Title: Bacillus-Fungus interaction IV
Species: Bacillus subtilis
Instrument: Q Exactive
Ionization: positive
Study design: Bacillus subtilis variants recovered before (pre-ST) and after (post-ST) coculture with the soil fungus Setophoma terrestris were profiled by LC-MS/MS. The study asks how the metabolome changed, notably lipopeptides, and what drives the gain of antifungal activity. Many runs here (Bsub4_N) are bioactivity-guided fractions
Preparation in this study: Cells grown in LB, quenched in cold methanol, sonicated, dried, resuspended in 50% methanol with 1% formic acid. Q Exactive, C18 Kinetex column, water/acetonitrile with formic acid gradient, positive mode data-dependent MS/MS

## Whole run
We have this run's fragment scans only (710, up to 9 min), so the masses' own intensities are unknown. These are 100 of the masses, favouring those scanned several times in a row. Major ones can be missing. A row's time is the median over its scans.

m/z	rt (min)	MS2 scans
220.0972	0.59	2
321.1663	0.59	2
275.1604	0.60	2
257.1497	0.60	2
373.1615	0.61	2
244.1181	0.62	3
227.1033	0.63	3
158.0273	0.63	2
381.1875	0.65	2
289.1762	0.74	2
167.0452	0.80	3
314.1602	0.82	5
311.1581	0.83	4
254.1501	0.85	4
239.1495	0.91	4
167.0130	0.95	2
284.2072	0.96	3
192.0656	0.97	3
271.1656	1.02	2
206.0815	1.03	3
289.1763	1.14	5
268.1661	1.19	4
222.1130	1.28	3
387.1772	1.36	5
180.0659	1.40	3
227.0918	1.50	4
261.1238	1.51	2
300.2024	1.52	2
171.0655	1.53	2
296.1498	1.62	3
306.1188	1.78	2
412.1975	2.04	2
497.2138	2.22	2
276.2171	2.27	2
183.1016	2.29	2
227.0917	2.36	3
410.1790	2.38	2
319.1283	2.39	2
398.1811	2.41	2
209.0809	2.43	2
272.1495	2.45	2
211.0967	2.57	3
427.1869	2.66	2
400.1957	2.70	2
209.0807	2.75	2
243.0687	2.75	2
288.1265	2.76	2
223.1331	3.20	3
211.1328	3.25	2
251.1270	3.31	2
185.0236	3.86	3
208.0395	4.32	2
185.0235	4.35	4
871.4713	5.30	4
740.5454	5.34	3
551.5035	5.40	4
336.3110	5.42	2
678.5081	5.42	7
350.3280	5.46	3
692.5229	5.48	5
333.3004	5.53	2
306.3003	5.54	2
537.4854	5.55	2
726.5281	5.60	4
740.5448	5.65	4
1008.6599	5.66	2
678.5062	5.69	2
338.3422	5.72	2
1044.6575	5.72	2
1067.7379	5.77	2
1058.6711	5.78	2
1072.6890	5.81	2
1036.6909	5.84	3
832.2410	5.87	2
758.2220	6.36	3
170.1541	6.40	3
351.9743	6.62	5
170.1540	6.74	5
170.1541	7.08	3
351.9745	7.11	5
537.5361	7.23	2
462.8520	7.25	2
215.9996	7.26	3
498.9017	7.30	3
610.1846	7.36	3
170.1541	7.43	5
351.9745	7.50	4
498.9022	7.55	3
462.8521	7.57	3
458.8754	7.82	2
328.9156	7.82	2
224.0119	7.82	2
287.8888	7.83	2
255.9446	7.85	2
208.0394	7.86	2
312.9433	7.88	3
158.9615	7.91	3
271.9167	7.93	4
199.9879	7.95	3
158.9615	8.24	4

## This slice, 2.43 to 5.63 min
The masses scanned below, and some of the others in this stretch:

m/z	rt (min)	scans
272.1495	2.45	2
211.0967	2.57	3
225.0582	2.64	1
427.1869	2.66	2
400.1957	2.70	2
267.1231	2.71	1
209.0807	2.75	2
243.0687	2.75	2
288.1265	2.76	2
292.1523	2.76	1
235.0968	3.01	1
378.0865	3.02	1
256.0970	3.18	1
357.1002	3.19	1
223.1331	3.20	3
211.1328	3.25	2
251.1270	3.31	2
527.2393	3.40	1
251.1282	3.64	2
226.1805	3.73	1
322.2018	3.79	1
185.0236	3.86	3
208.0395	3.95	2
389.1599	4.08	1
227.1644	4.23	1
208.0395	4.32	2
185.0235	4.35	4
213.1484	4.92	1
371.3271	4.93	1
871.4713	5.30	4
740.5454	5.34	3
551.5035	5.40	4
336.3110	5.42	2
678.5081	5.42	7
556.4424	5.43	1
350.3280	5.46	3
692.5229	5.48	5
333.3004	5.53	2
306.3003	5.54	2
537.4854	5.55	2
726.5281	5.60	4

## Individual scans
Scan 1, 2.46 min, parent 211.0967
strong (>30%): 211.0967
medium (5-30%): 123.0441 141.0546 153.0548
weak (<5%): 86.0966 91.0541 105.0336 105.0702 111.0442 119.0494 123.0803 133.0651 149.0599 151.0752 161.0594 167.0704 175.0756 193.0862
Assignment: Formula only (level 4): ion C11H15O4+; adduct uncertain.
Fragment ions:
- 211.0967: C11H15O4+ (precursor)
- 193.0862: C11H13O3+
- 175.0756: C11H11O2+
- 167.0704: C9H11O3+
- 161.0594: C10H9O2+
- 153.0548: C8H9O3+
- 151.0752: C9H11O2+
- 149.0599: C9H9O2+
- 141.0546: C7H9O3+
- 133.0651: C9H9O+
- 123.0803: C8H11O+
- 123.0441: C7H7O2+
- 119.0494: C8H7O+
- 111.0442: C6H7O2+
- 105.0702: C8H9+
- 105.0336: C7H5O+
- 91.0541: C7H7+

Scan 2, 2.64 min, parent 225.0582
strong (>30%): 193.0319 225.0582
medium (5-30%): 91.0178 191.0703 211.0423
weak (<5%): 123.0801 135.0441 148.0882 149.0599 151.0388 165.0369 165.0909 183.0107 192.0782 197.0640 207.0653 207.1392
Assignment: Tentative composition C11H13O3S+.
Fragment ions:
- 225.0582: C11H13O3S+ (precursor)
- 211.0423: C10H11O3S+
- 197.0640: C10H13O2S+
- 193.0319: C10H9O2S+
- 191.0703: C11H11O3+
- 165.0909: C10H13O2+
- 165.0369: C9H9OS+
- 151.0388: C8H7O3+

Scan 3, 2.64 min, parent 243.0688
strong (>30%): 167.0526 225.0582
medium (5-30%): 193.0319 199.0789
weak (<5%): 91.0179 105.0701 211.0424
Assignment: Ion C11H15O4S+, likely [M+H]+ of C11H14O4S; structure open.
Fragment ions:
- 225.0582: C11H13O3S+
- 199.0789: C10H15O2S+
- 193.0319: C10H9O2S+
- 167.0526: C9H11OS+
Ranked candidates for C11H14O4S [M+H]+:
- COC(=CC(=O)O)C1=C(C)SC(C)CC1=O 44%
- COC(=CC(=O)O)C1=C(C)SC(=O)CC1C 18%
- 3,4-diethyl-5-methoxycarbonylthiophene-2-carboxylic acid, CCc1c(C(=O)O)sc(C(=O)OC)c1CC 3%
- other 35%

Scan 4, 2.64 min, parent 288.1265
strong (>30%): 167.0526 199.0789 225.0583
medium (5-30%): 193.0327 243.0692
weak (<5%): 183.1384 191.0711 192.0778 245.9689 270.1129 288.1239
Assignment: Ion C13H22NO4S+, likely [M+NH4]+ of C13H18O4S; structure open. Class: Thiophenes.
Fragment ions:
- 288.1239: C13H22NO4S+ (precursor)
- 243.0692: C11H15O4S+
- 225.0583: C11H13O3S+
- 199.0789: C10H15O2S+
- 193.0327: C10H9O2S+
- 167.0526: C9H11OS+

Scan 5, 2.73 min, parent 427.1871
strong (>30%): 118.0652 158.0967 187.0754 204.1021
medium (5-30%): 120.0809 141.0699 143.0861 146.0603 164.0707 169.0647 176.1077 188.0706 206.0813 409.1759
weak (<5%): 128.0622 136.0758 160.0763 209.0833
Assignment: Ion C23H27N2O6+, likely [M+H]+ of C23H26N2O6; structure open. Class: Carboxylic acids and derivatives.
Fragment ions:
- 409.1759: C23H25N2O5+
- 206.0813: C11H12NO3+
- 204.1021: C12H14NO2+
- 188.0706: C11H10NO2+
- 187.0754: C12H11O2+
- 176.1077: C11H14NO+
- 169.0647: C12H9O+
- 164.0707: C9H10NO2+
- 158.0967: C11H12N+
- 146.0603: C9H8NO+
- 143.0861: C11H11+
- 141.0699: C11H9+
- 120.0809: C8H10N+
- 118.0652: C8H8N+

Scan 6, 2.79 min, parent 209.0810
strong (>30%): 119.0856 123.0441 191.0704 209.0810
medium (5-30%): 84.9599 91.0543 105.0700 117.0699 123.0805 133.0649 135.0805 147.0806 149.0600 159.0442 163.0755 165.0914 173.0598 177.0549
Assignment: Composition C11H13O4+; not identified further.
Fragment ions:
- 209.0810: C11H13O4+ (precursor)
- 191.0704: C11H11O3+
- 177.0549: C10H9O3+
- 173.0598: C11H9O2+
- 165.0914: C10H13O2+
- 163.0755: C10H11O2+
- 159.0442: C10H7O2+
- 149.0600: C9H9O2+
- 147.0806: C10H11O+
- 135.0805: C9H11O+
- 133.0649: C9H9O+
- 123.0805: C8H11O+
- 123.0441: C7H7O2+
- 119.0856: C9H11+
- 117.0699: C9H9+
- 105.0700: C8H9+
- 91.0543: C7H7+

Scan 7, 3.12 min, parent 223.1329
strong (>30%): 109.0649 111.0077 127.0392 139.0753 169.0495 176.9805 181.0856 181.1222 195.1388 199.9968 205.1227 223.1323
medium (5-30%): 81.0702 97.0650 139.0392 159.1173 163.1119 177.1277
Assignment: Composition C13H19O3+; not identified further.
Fragment ions:
- 223.1323: C13H19O3+ (precursor)
- 205.1227: C13H17O2+
- 195.1388: C12H19O2+
- 181.1222: C11H17O2+
- 181.0856: C10H13O3+
- 177.1277: C12H17O+
- 163.1119: C11H15O+
- 159.1173: C12H15+
- 139.0753: C8H11O2+
- 139.0392: C7H7O3+
- 127.0392: C6H7O3+
- 111.0077: C5H3O3+
- 109.0649: C7H9O+
- 97.0650: C6H9O+
- 81.0702: C6H9+

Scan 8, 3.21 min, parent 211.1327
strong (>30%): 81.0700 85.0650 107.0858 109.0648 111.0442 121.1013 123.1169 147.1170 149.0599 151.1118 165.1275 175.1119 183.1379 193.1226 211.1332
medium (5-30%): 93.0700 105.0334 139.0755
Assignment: Composition C12H19O3+; not identified further.
Fragment ions:
- 211.1332: C12H19O3+ (precursor)
- 193.1226: C12H17O2+
- 183.1379: C11H19O2+
- 175.1119: C12H15O+
- 165.1275: C11H17O+
- 151.1118: C10H15O+
- 149.0599: C9H9O2+
- 147.1170: C11H15+
- 139.0755: C8H11O2+
- 123.1169: C9H15+
- 121.1013: C9H13+
- 111.0442: C6H7O2+
- 109.0648: C7H9O+
- 107.0858: C8H11+
- 105.0334: C7H5O+
- 93.0700: C7H9+
- 85.0650: C5H9O+
- 81.0700: C6H9+

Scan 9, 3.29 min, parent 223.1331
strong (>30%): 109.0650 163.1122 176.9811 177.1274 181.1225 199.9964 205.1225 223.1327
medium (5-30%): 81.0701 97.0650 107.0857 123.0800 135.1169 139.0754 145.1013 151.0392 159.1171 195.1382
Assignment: Composition C13H19O3+; not identified further.
Fragment ions:
- 223.1327: C13H19O3+ (precursor)
- 205.1225: C13H17O2+
- 195.1382: C12H19O2+
- 181.1225: C11H17O2+
- 177.1274: C12H17O+
- 163.1122: C11H15O+
- 159.1171: C12H15+
- 151.0392: C8H7O3+
- 145.1013: C11H13+
- 139.0754: C8H11O2+
- 135.1169: C10H15+
- 123.0800: C8H11O+
- 109.0650: C7H9O+
- 107.0857: C8H11+
- 97.0650: C6H9O+
- 81.0701: C6H9+

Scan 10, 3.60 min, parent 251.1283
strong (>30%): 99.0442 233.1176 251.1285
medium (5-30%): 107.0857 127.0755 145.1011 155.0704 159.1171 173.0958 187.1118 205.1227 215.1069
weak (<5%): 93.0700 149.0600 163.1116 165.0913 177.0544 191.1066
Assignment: Formula C14H18O4, ion [M+H]+. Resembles Hydroxy-spiciferinone (CCC1(C)C(=O)C=C2C(C)=C(C)OCC2(O)C1=O) but not peak for peak; possibly an isomer. Class: Organoheterocyclic compounds > Azaphilones.
Fragment ions:
- 251.1285: C14H19O4+ (precursor)
- 233.1176: C14H17O3+
- 215.1069: C14H15O2+
- 205.1227: C13H17O2+
- 191.1066: C12H15O2+
- 187.1118: C13H15O+
- 177.0544: C10H9O3+
- 173.0958: C12H13O+
- 165.0913: C10H13O2+
- 163.1116: C11H15O+
- 159.1171: C12H15+
- 155.0704: C8H11O3+
- 149.0600: C9H9O2+
- 145.1011: C11H13+
- 127.0755: C7H11O2+
- 107.0857: C8H11+
- 99.0442: C5H7O2+

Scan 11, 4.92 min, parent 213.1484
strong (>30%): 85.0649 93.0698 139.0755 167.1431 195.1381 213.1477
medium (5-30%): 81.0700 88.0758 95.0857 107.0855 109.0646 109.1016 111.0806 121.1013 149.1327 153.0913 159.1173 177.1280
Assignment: Composition C12H21O3+; not identified further.
Fragment ions:
- 213.1477: C12H21O3+ (precursor)
- 195.1381: C12H19O2+
- 177.1280: C12H17O+
- 167.1431: C11H19O+
- 159.1173: C12H15+
- 153.0913: C9H13O2+
- 149.1327: C11H17+
- 139.0755: C8H11O2+
- 121.1013: C9H13+
- 111.0806: C7H11O+
- 109.1016: C8H13+
- 109.0646: C7H9O+
- 107.0855: C8H11+
- 95.0857: C7H11+
- 93.0698: C7H9+
- 85.0649: C5H9O+
- 81.0700: C6H9+

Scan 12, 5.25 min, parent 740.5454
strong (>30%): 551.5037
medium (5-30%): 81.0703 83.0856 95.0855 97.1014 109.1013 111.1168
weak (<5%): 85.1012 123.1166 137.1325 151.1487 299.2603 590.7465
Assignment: phosphatidylglycerol (or its isomer BMP); PG 32:0; C38H75O10P; [M+NH4]+.
Fragment ions:
- 551.5037: C35H67O4+
- 137.1325: C10H17+
- 111.1168: C8H15+
- 109.1013: C8H13+
- 97.1014: C7H13+
- 95.0855: C7H11+
- 83.0856: C6H11+
- 81.0703: C6H9+

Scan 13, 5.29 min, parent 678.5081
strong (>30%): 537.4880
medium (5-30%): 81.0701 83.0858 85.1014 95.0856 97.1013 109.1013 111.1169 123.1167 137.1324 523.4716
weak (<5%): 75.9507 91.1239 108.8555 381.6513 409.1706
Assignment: Lipid: PE 31:0 (C36H72NO8P, [M+H]+).
Fragment ions:
- 537.4880: C34H65O4+
- 523.4716: C33H63O4+
- 137.1324: C10H17+
- 123.1167: C9H15+
- 111.1169: C8H15+
- 109.1013: C8H13+
- 97.1013: C7H13+
- 95.0856: C7H11+
- 85.1014: C6H13+
- 83.0858: C6H11+
- 81.0701: C6H9+

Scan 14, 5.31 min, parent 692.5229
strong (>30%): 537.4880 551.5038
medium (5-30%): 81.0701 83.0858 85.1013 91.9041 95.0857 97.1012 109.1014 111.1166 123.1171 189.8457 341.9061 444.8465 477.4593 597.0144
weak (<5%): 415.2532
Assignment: PE 32:0, C37H74NO8P, [M+H]+; phosphatidylethanolamine by its class-specific fragments.
Fragment ions:
- 551.5038: C35H67O4+
- 537.4880: C34H65O4+
- 123.1171: C9H15+
- 111.1166: C8H15+
- 109.1014: C8H13+
- 97.1012: C7H13+
- 95.0857: C7H11+
- 85.1013: C6H13+
- 83.0858: C6H11+
- 81.0701: C6H9+

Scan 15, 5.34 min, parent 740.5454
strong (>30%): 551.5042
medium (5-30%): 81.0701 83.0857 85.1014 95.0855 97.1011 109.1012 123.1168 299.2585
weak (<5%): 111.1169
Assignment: PG 32:0, C38H75O10P, [M+NH4]+; phosphatidylglycerol (or its isomer BMP) by its class-specific fragments.
Fragment ions:
- 551.5042: C35H67O4+
- 299.2585: C18H35O3+
- 123.1168: C9H15+
- 109.1012: C8H13+
- 97.1011: C7H13+
- 95.0855: C7H11+
- 85.1014: C6H13+
- 83.0857: C6H11+
- 81.0701: C6H9+

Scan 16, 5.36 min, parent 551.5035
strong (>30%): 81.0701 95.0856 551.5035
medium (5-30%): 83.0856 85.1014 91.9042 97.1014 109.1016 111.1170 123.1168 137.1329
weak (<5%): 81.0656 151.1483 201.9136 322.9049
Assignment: Precursor ion composition C35H67O4+; no structure assigned.
Fragment ions:
- 551.5035: C35H67O4+ (precursor)
- 151.1483: C11H19+
- 137.1329: C10H17+
- 123.1168: C9H15+
- 111.1170: C8H15+
- 109.1016: C8H13+
- 97.1014: C7H13+
- 95.0856: C7H11+
- 85.1014: C6H13+
- 83.0856: C6H11+
- 81.0701: C6H9+

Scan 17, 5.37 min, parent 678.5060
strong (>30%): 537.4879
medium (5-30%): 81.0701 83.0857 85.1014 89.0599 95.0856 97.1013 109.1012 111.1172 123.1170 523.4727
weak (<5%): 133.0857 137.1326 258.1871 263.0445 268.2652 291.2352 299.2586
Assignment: phosphatidylethanolamine; PE 31:0; C36H72NO8P; [M+H]+.
Fragment ions:
- 537.4879: C34H65O4+
- 523.4727: C33H63O4+
- 137.1326: C10H17+
- 123.1170: C9H15+
- 111.1172: C8H15+
- 109.1012: C8H13+
- 97.1013: C7H13+
- 95.0856: C7H11+
- 85.1014: C6H13+
- 83.0857: C6H11+
- 81.0701: C6H9+

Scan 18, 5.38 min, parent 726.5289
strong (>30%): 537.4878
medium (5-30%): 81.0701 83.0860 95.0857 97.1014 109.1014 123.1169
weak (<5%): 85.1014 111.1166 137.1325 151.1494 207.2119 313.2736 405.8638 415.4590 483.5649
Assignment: Lipid: PG 31:0 (C37H73O10P, [M+NH4]+).
Fragment ions:
- 537.4878: C34H65O4+
- 137.1325: C10H17+
- 123.1169: C9H15+
- 109.1014: C8H13+
- 97.1014: C7H13+
- 95.0857: C7H11+
- 85.1014: C6H13+
- 83.0860: C6H11+
- 81.0701: C6H9+

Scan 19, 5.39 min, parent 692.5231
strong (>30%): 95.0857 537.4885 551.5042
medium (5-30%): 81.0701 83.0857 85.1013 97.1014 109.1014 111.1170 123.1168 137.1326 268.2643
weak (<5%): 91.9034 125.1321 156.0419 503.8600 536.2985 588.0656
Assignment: phosphatidylethanolamine; PE 32:0; C37H74NO8P; [M+H]+.
Fragment ions:
- 551.5042: C35H67O4+
- 537.4885: C34H65O4+
- 268.2643: C17H34NO+
- 137.1326: C10H17+
- 125.1321: C9H17+
- 123.1168: C9H15+
- 111.1170: C8H15+
- 109.1014: C8H13+
- 97.1014: C7H13+
- 95.0857: C7H11+
- 85.1013: C6H13+
- 83.0857: C6H11+
- 81.0701: C6H9+

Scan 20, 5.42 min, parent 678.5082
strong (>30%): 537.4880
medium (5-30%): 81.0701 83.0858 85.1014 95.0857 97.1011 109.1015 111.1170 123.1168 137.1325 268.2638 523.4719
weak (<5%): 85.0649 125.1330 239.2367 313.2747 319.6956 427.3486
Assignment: Level 3: PE 31:0 | C36H72NO8P | [M+H]+. Sum composition; the individual chains are not resolved.
Fragment ions:
- 537.4880: C34H65O4+
- 523.4719: C33H63O4+
- 313.2747: C19H37O3+
- 268.2638: C17H34NO+
- 137.1325: C10H17+
- 123.1168: C9H15+
- 111.1170: C8H15+
- 109.1015: C8H13+
- 97.1011: C7H13+
- 95.0857: C7H11+
- 85.1014: C6H13+
- 83.0858: C6H11+
- 81.0701: C6H9+

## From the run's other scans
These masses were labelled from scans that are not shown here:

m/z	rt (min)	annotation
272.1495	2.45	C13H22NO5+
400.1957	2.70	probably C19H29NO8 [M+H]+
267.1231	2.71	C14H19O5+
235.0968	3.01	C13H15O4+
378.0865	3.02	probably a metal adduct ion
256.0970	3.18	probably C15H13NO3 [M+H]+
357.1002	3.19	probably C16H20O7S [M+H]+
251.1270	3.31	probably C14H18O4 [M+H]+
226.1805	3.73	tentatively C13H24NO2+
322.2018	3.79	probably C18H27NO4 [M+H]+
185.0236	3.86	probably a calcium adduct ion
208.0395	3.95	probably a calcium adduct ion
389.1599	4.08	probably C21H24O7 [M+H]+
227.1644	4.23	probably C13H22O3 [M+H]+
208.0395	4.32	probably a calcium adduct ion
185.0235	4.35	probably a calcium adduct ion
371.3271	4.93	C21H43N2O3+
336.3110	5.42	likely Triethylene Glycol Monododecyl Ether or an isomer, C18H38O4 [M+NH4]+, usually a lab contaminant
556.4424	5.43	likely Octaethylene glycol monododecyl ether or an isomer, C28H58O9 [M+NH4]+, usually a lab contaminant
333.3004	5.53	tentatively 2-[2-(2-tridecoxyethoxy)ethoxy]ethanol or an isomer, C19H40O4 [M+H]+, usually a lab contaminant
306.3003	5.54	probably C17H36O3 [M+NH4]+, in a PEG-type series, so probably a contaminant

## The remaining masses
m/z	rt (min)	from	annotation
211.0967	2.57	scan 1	C11H15O4+
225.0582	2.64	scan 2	tentatively C11H13O3S+
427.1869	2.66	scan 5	probably C23H26N2O6 [M+H]+
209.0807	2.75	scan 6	C11H13O4+
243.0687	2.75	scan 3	probably C11H14O4S [M+H]+
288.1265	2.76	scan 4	probably C13H18O4S [M+NH4]+
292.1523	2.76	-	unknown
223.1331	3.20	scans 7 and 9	C13H19O3+
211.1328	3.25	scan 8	C12H19O3+
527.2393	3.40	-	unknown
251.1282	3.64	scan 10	tentatively Hydroxy-spiciferinone or an isomer, C14H18O4 [M+H]+
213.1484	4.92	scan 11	C12H21O3+
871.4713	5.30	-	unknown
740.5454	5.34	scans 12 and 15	PG 32:0 or its isomer BMP, C38H75O10P [M+NH4]+
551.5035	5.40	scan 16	C35H67O4+
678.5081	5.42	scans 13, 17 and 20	PE 31:0, C36H72NO8P [M+H]+
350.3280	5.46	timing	probably [M+NH4]+ of the molecule that gives 333.3004 (tentatively 2-[2-(2-tridecoxyethoxy)ethoxy]ethanol or an isomer), usually a lab contaminant
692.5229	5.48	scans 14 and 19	PE 32:0, C37H74NO8P [M+H]+
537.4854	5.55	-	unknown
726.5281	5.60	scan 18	PG 31:0 or its isomer BMP, C37H73O10P [M+NH4]+

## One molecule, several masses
- At 5.53 min, 2 masses probably come from one molecule, tentatively 2-[2-(2-tridecoxyethoxy)ethoxy]ethanol or an isomer (C19H40O4), usually a lab contaminant: 333.3004 [M+H]+ and 350.3280 [M+NH4]+.